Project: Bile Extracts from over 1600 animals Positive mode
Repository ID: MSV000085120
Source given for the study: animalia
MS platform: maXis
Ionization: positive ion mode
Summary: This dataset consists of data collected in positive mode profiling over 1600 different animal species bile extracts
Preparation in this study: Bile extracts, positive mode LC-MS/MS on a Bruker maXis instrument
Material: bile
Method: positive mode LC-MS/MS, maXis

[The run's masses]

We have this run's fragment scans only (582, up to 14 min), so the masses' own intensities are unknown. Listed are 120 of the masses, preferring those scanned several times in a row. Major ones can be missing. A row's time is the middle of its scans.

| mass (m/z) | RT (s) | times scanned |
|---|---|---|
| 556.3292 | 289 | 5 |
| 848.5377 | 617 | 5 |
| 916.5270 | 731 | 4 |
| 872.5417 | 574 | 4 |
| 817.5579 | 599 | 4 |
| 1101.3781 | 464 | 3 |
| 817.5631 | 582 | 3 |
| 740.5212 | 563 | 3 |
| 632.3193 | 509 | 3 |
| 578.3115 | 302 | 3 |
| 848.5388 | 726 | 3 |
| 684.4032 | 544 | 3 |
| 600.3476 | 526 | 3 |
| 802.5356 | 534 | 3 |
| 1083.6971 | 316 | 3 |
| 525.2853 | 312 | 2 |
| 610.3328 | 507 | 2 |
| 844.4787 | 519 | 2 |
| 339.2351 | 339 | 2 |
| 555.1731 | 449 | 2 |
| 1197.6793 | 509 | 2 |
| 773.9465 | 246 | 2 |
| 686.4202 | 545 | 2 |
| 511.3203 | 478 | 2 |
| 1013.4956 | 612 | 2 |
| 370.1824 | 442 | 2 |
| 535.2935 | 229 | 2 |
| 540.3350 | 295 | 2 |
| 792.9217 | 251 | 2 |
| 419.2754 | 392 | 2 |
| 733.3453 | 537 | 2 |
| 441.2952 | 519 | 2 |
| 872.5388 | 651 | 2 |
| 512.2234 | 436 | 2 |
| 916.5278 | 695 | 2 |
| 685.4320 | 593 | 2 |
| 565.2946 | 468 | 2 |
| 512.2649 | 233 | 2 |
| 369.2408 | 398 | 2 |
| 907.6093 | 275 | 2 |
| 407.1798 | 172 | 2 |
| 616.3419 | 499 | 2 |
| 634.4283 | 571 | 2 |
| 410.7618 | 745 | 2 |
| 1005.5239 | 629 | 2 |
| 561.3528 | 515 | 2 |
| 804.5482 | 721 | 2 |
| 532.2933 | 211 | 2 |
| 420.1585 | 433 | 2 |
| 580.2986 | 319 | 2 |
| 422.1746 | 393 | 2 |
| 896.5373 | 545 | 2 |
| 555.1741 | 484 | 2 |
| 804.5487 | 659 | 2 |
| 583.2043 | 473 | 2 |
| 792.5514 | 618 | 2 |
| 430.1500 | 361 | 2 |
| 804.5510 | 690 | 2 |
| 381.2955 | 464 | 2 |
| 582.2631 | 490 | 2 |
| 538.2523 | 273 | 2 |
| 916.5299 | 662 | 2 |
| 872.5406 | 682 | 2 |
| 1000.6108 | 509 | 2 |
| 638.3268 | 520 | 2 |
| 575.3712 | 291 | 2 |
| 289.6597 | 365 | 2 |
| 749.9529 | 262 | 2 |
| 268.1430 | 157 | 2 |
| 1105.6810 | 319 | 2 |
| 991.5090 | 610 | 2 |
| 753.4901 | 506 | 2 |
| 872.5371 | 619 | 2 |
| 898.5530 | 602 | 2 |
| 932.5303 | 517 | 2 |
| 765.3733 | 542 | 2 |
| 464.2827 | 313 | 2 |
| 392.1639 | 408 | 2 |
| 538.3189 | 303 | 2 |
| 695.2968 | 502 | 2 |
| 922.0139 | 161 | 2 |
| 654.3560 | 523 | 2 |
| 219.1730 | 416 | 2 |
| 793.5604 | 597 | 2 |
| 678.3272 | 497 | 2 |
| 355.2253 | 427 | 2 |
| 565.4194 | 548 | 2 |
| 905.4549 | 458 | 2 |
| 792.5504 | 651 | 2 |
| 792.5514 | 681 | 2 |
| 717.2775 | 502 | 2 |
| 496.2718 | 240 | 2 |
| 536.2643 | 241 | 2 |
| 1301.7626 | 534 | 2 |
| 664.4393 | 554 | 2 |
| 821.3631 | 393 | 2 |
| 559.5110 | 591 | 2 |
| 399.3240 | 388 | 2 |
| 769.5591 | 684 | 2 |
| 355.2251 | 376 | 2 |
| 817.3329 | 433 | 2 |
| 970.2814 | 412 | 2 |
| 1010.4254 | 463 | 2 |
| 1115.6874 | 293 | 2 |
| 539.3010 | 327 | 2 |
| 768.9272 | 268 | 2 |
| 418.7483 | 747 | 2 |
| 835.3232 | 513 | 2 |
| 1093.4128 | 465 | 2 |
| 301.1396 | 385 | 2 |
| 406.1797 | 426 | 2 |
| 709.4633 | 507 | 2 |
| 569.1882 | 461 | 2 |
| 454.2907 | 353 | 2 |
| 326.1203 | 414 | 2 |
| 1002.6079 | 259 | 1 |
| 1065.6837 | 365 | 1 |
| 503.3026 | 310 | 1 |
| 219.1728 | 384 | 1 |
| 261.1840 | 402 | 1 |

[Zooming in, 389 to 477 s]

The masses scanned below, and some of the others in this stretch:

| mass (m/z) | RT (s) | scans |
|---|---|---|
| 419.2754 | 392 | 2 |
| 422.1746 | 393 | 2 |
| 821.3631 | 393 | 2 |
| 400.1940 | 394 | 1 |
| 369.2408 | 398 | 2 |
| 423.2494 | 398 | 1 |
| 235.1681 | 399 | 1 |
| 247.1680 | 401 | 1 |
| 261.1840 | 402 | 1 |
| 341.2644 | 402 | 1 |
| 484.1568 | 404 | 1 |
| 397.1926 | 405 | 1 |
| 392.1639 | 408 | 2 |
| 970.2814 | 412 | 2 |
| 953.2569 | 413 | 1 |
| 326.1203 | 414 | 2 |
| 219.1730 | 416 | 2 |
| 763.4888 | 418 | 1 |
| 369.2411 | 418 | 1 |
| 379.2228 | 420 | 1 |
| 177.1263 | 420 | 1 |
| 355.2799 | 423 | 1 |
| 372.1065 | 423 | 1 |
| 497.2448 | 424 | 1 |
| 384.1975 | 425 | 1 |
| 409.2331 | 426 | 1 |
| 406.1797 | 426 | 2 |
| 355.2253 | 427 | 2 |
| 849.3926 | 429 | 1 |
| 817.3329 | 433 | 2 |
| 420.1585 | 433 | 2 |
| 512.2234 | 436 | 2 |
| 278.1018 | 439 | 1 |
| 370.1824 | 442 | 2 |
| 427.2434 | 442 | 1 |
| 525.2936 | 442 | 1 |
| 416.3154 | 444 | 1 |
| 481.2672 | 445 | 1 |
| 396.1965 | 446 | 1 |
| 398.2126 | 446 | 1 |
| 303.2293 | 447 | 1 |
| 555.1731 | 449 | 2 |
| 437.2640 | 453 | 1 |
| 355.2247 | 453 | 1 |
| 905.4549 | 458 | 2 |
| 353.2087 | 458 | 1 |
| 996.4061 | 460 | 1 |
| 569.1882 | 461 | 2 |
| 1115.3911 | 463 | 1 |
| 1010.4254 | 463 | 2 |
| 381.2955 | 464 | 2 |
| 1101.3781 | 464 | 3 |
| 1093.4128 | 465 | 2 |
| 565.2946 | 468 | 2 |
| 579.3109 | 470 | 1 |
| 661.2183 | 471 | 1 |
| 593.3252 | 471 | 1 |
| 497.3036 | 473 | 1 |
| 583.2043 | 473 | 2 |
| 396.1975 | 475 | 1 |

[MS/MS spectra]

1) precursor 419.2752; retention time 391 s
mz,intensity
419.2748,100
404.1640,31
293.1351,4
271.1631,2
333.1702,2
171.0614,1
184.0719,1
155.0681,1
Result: Tentative composition C23H40NaO5+. Another ion of the same compound would help confirm this.

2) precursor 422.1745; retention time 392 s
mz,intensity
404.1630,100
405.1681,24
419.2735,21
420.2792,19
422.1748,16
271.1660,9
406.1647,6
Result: Losses from the precursor: H2O to 404.1630. Tentative formulas, best first: C20H28N3O5S+ 0.10. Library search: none.

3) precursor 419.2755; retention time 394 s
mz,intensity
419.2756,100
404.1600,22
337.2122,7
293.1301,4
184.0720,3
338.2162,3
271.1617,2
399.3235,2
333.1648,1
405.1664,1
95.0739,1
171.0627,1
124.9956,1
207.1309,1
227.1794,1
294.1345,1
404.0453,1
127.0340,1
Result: Tentative composition C23H40NaO5+. Another ion of the same compound would help confirm this.

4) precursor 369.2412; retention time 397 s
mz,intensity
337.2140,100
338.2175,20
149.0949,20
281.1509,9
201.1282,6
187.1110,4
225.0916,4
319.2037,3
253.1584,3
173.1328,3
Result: Composition C24H33O3+; not identified further. (p = 0.94).
Annotated peaks: 149.0949 C10H13O+; 187.1110 C13H15O+; 281.1509 C19H21O2+; 337.2140 C23H29O2+

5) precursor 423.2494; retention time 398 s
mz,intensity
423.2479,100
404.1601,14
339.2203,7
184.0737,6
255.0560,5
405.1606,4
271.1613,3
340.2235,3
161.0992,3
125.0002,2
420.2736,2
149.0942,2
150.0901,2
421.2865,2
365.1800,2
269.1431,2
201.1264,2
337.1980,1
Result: No formula scored well. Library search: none.

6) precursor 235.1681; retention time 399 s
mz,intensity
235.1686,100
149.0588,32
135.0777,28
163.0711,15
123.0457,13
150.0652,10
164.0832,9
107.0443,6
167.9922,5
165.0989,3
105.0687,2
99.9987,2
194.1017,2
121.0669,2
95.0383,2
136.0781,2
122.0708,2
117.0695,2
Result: By mass alone: 117.0695 C9H9+, 105.0687 C8H9+. No formula scored well. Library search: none.

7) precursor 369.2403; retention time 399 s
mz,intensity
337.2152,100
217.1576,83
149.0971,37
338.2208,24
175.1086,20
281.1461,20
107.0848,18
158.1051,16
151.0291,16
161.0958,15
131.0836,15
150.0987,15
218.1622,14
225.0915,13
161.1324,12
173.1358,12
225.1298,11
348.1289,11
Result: Composition C24H33O3+; not identified further. A better scan would help confirm this.

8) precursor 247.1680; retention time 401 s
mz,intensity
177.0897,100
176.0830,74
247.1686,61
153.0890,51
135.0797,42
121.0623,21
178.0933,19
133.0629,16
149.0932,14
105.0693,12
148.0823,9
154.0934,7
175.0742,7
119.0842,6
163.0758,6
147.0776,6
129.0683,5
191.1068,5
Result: By mass alone: 135.0797 C9H11O+, 119.0842 C9H11+, 105.0693 C8H9+. No formula scored well. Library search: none.

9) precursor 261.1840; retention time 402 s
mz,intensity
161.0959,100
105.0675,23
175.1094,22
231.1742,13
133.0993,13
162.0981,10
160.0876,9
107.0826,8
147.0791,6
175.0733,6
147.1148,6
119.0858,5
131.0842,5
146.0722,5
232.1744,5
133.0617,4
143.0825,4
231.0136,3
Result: By mass alone: 131.0842 C10H11+. Tentative formulas, best first: C17H25O2+ 0.45. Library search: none.

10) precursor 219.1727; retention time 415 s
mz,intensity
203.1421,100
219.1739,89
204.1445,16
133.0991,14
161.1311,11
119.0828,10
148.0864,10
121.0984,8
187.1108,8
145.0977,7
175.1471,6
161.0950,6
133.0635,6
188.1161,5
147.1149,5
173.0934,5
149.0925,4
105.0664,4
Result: By mass alone: 161.1311 C12H17+. Tentative formulas, best first: C15H23O+ 0.23. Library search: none.

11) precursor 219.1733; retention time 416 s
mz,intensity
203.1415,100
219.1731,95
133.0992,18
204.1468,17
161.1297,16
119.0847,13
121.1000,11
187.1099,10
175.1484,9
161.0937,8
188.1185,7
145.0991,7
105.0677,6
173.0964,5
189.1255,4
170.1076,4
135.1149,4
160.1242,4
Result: By mass alone: 121.1000 C9H13+, 119.0847 C9H11+. Tentative formulas, best first: C15H23O+ 0.36. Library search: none.

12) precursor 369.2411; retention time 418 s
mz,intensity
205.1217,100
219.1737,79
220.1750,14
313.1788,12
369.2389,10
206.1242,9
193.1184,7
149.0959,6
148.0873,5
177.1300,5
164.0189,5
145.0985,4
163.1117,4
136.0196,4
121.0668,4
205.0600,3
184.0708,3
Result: Tentative composition C24H33O3+. (p = 0.80).
Annotated peaks: 149.0959 C10H13O+; 163.1117 C11H15O+; 205.1217 C13H17O2+; 219.1737 C15H23O+; 313.1788 C20H25O3+; 369.2389 C24H33O3+ (precursor)

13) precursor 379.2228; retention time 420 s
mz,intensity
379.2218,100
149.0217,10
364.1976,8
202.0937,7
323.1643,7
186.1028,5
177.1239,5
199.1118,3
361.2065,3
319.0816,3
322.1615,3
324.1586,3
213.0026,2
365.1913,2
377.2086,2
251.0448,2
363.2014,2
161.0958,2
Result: Tentative composition C23H32NaO3+. Another ion of the same compound would help confirm this.

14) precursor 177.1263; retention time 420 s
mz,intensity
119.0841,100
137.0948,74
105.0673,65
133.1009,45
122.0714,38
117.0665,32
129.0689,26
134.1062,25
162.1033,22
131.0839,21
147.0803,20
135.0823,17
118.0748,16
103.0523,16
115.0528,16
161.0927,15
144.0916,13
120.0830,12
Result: Tentative composition C12H17O+. (p = 0.87).
Annotated peaks: 115.0528 C9H7+; 119.0841 C9H11+; 122.0714 C8H10O+•; 129.0689 C10H9+; 131.0839 C10H11+; 133.1009 C10H13+; 137.0948 C9H13O+; 144.0916 C11H12+•; 147.0803 C10H11O+; 162.1033 C11H14O+•

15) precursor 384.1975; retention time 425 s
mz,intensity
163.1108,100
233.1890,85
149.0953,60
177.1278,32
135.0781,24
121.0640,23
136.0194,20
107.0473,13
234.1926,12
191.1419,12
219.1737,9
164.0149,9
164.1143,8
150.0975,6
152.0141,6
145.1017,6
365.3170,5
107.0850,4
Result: By mass alone: 163.1108 C11H15O+, 149.0953 C10H13O+, 121.0640 C8H9O+. No formula scored well. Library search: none.

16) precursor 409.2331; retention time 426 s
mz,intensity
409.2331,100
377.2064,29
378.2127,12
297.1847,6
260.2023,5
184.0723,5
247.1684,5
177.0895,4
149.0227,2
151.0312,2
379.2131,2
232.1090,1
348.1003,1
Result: Tentative composition C24H34NaO4+. (p = 0.52).
Annotated peaks: 149.0227 C8H5O3+; 177.0895 C11H13O2+; 247.1684 C16H23O2+; 297.1847 C20H25O2+; 377.2064 C23H30NaO3+; 409.2331 C24H34NaO4+ (precursor)

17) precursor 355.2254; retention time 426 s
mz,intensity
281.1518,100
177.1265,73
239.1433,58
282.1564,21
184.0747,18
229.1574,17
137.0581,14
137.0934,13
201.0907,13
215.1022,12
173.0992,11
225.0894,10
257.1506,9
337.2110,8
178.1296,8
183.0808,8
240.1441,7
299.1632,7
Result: Composition C23H31O3+; not identified further. (p = 0.98).
Annotated peaks: 137.0581 C8H9O2+; 177.1265 C12H17O+; 201.0907 C13H13O2+; 225.0894 C15H13O2+; 229.1574 C16H21O+; 281.1518 C19H21O2+; 299.1632 C19H23O3+

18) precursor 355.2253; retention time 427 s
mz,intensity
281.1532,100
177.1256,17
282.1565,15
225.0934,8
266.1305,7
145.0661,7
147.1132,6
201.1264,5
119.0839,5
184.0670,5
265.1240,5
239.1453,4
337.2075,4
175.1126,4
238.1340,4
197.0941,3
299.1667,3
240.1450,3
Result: Ion C23H31O3+, likely [M+H]+ of C23H30O3; structure open. (p = 0.77).
Annotated peaks: 119.0839 C9H11+; 177.1256 C12H17O+; 201.1264 C14H17O+; 281.1532 C19H21O2+

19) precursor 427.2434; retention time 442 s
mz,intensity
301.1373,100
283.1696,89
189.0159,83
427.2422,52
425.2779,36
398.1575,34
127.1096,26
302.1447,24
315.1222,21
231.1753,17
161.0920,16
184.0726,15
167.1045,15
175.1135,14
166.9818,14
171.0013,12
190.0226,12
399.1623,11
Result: Tentative composition C24H36NaO5+.

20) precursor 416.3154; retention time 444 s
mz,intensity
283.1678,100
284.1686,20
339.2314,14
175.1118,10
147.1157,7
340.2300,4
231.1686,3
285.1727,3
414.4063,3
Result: Tentative composition C26H42NO3+. Much of the strong signal is not assigned to this ion.

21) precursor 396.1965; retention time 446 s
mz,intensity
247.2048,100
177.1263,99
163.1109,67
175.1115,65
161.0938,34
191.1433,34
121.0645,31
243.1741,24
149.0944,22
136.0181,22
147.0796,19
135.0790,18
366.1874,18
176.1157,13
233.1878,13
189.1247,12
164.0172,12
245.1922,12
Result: By mass alone: 163.1109 C11H15O+, 121.0645 C8H9O+. No formula scored well. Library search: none.

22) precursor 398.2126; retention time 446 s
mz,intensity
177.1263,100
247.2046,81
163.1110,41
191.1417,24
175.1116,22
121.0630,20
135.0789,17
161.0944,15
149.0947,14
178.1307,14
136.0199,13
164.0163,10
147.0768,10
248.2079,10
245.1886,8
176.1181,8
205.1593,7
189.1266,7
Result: By mass alone: 163.1110 C11H15O+. No formula scored well. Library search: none.

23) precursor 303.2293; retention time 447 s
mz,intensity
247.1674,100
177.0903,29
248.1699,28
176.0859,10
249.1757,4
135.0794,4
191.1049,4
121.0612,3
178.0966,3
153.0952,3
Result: Tentative composition C18H32NaO2+. Another ion of the same compound would help confirm this.

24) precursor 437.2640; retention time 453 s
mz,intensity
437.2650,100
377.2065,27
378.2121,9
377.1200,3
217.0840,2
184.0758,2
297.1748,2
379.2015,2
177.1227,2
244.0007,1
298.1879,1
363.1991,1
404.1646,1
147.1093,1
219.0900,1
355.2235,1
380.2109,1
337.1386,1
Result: Tentative formulas, best first: C23H37N2O6+ 0.20. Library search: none.

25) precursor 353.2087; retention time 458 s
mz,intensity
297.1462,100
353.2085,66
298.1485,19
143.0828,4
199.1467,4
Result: Losses from the precursor: C4H8 to 297.1462. Tentative formulas, best first: C23H29O3+ 0.16. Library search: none.

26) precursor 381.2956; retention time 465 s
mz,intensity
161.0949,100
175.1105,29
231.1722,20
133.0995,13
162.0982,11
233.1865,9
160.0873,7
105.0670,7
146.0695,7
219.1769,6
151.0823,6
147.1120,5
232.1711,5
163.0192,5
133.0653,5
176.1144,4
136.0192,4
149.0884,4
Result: Tentative composition C21H42NaO4+. Another ion of the same compound would help confirm this.

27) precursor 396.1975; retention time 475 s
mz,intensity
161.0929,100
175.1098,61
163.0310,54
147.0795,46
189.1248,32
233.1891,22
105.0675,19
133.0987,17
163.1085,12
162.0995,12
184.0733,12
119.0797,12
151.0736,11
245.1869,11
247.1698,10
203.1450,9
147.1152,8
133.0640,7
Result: By mass alone: 147.1152 C11H15+. No formula scored well. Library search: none.

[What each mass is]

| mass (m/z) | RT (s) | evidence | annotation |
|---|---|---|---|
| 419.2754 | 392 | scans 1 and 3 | tentatively C23H40NaO5+ |
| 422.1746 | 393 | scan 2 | unknown |
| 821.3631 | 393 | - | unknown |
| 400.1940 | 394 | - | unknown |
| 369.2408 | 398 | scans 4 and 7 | C24H33O3+ |
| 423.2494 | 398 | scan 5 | unknown |
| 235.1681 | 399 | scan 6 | unknown |
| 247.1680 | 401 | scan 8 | unknown |
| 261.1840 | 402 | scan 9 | unknown |
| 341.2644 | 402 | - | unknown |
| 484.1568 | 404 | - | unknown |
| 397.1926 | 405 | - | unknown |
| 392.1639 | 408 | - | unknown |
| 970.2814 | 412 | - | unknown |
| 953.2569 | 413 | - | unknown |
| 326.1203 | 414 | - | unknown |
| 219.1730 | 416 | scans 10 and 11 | unknown |
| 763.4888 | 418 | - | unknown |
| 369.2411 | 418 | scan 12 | tentatively C24H33O3+ |
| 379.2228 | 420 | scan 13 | tentatively C23H32NaO3+ |
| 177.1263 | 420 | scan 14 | tentatively C12H17O+ |
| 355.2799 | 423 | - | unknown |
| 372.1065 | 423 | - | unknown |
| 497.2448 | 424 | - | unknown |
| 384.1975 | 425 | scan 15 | unknown |
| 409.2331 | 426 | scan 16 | tentatively C24H34NaO4+ |
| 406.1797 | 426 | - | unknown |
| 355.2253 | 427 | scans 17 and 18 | probably C23H30O3 [M+H]+ |
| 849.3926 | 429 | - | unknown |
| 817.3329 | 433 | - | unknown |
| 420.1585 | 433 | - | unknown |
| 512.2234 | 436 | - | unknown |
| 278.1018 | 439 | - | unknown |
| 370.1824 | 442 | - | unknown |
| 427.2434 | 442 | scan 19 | tentatively C24H36NaO5+ |
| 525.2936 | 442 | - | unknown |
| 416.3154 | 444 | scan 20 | tentatively C26H42NO3+ (the spectrum may be mixed) |
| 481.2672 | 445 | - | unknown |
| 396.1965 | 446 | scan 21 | unknown |
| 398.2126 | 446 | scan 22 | unknown |
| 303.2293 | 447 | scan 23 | tentatively C18H32NaO2+ |
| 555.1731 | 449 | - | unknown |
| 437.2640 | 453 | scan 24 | unknown |
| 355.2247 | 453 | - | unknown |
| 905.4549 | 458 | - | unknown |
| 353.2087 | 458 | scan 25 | unknown |
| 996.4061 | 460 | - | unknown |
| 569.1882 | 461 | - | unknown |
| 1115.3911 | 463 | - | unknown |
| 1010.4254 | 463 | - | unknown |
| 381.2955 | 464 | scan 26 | tentatively C21H42NaO4+ |
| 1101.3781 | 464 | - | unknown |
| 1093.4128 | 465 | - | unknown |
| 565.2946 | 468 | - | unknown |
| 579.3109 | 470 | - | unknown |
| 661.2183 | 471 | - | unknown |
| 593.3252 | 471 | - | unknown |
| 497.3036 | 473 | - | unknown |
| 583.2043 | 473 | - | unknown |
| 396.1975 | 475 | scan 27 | unknown |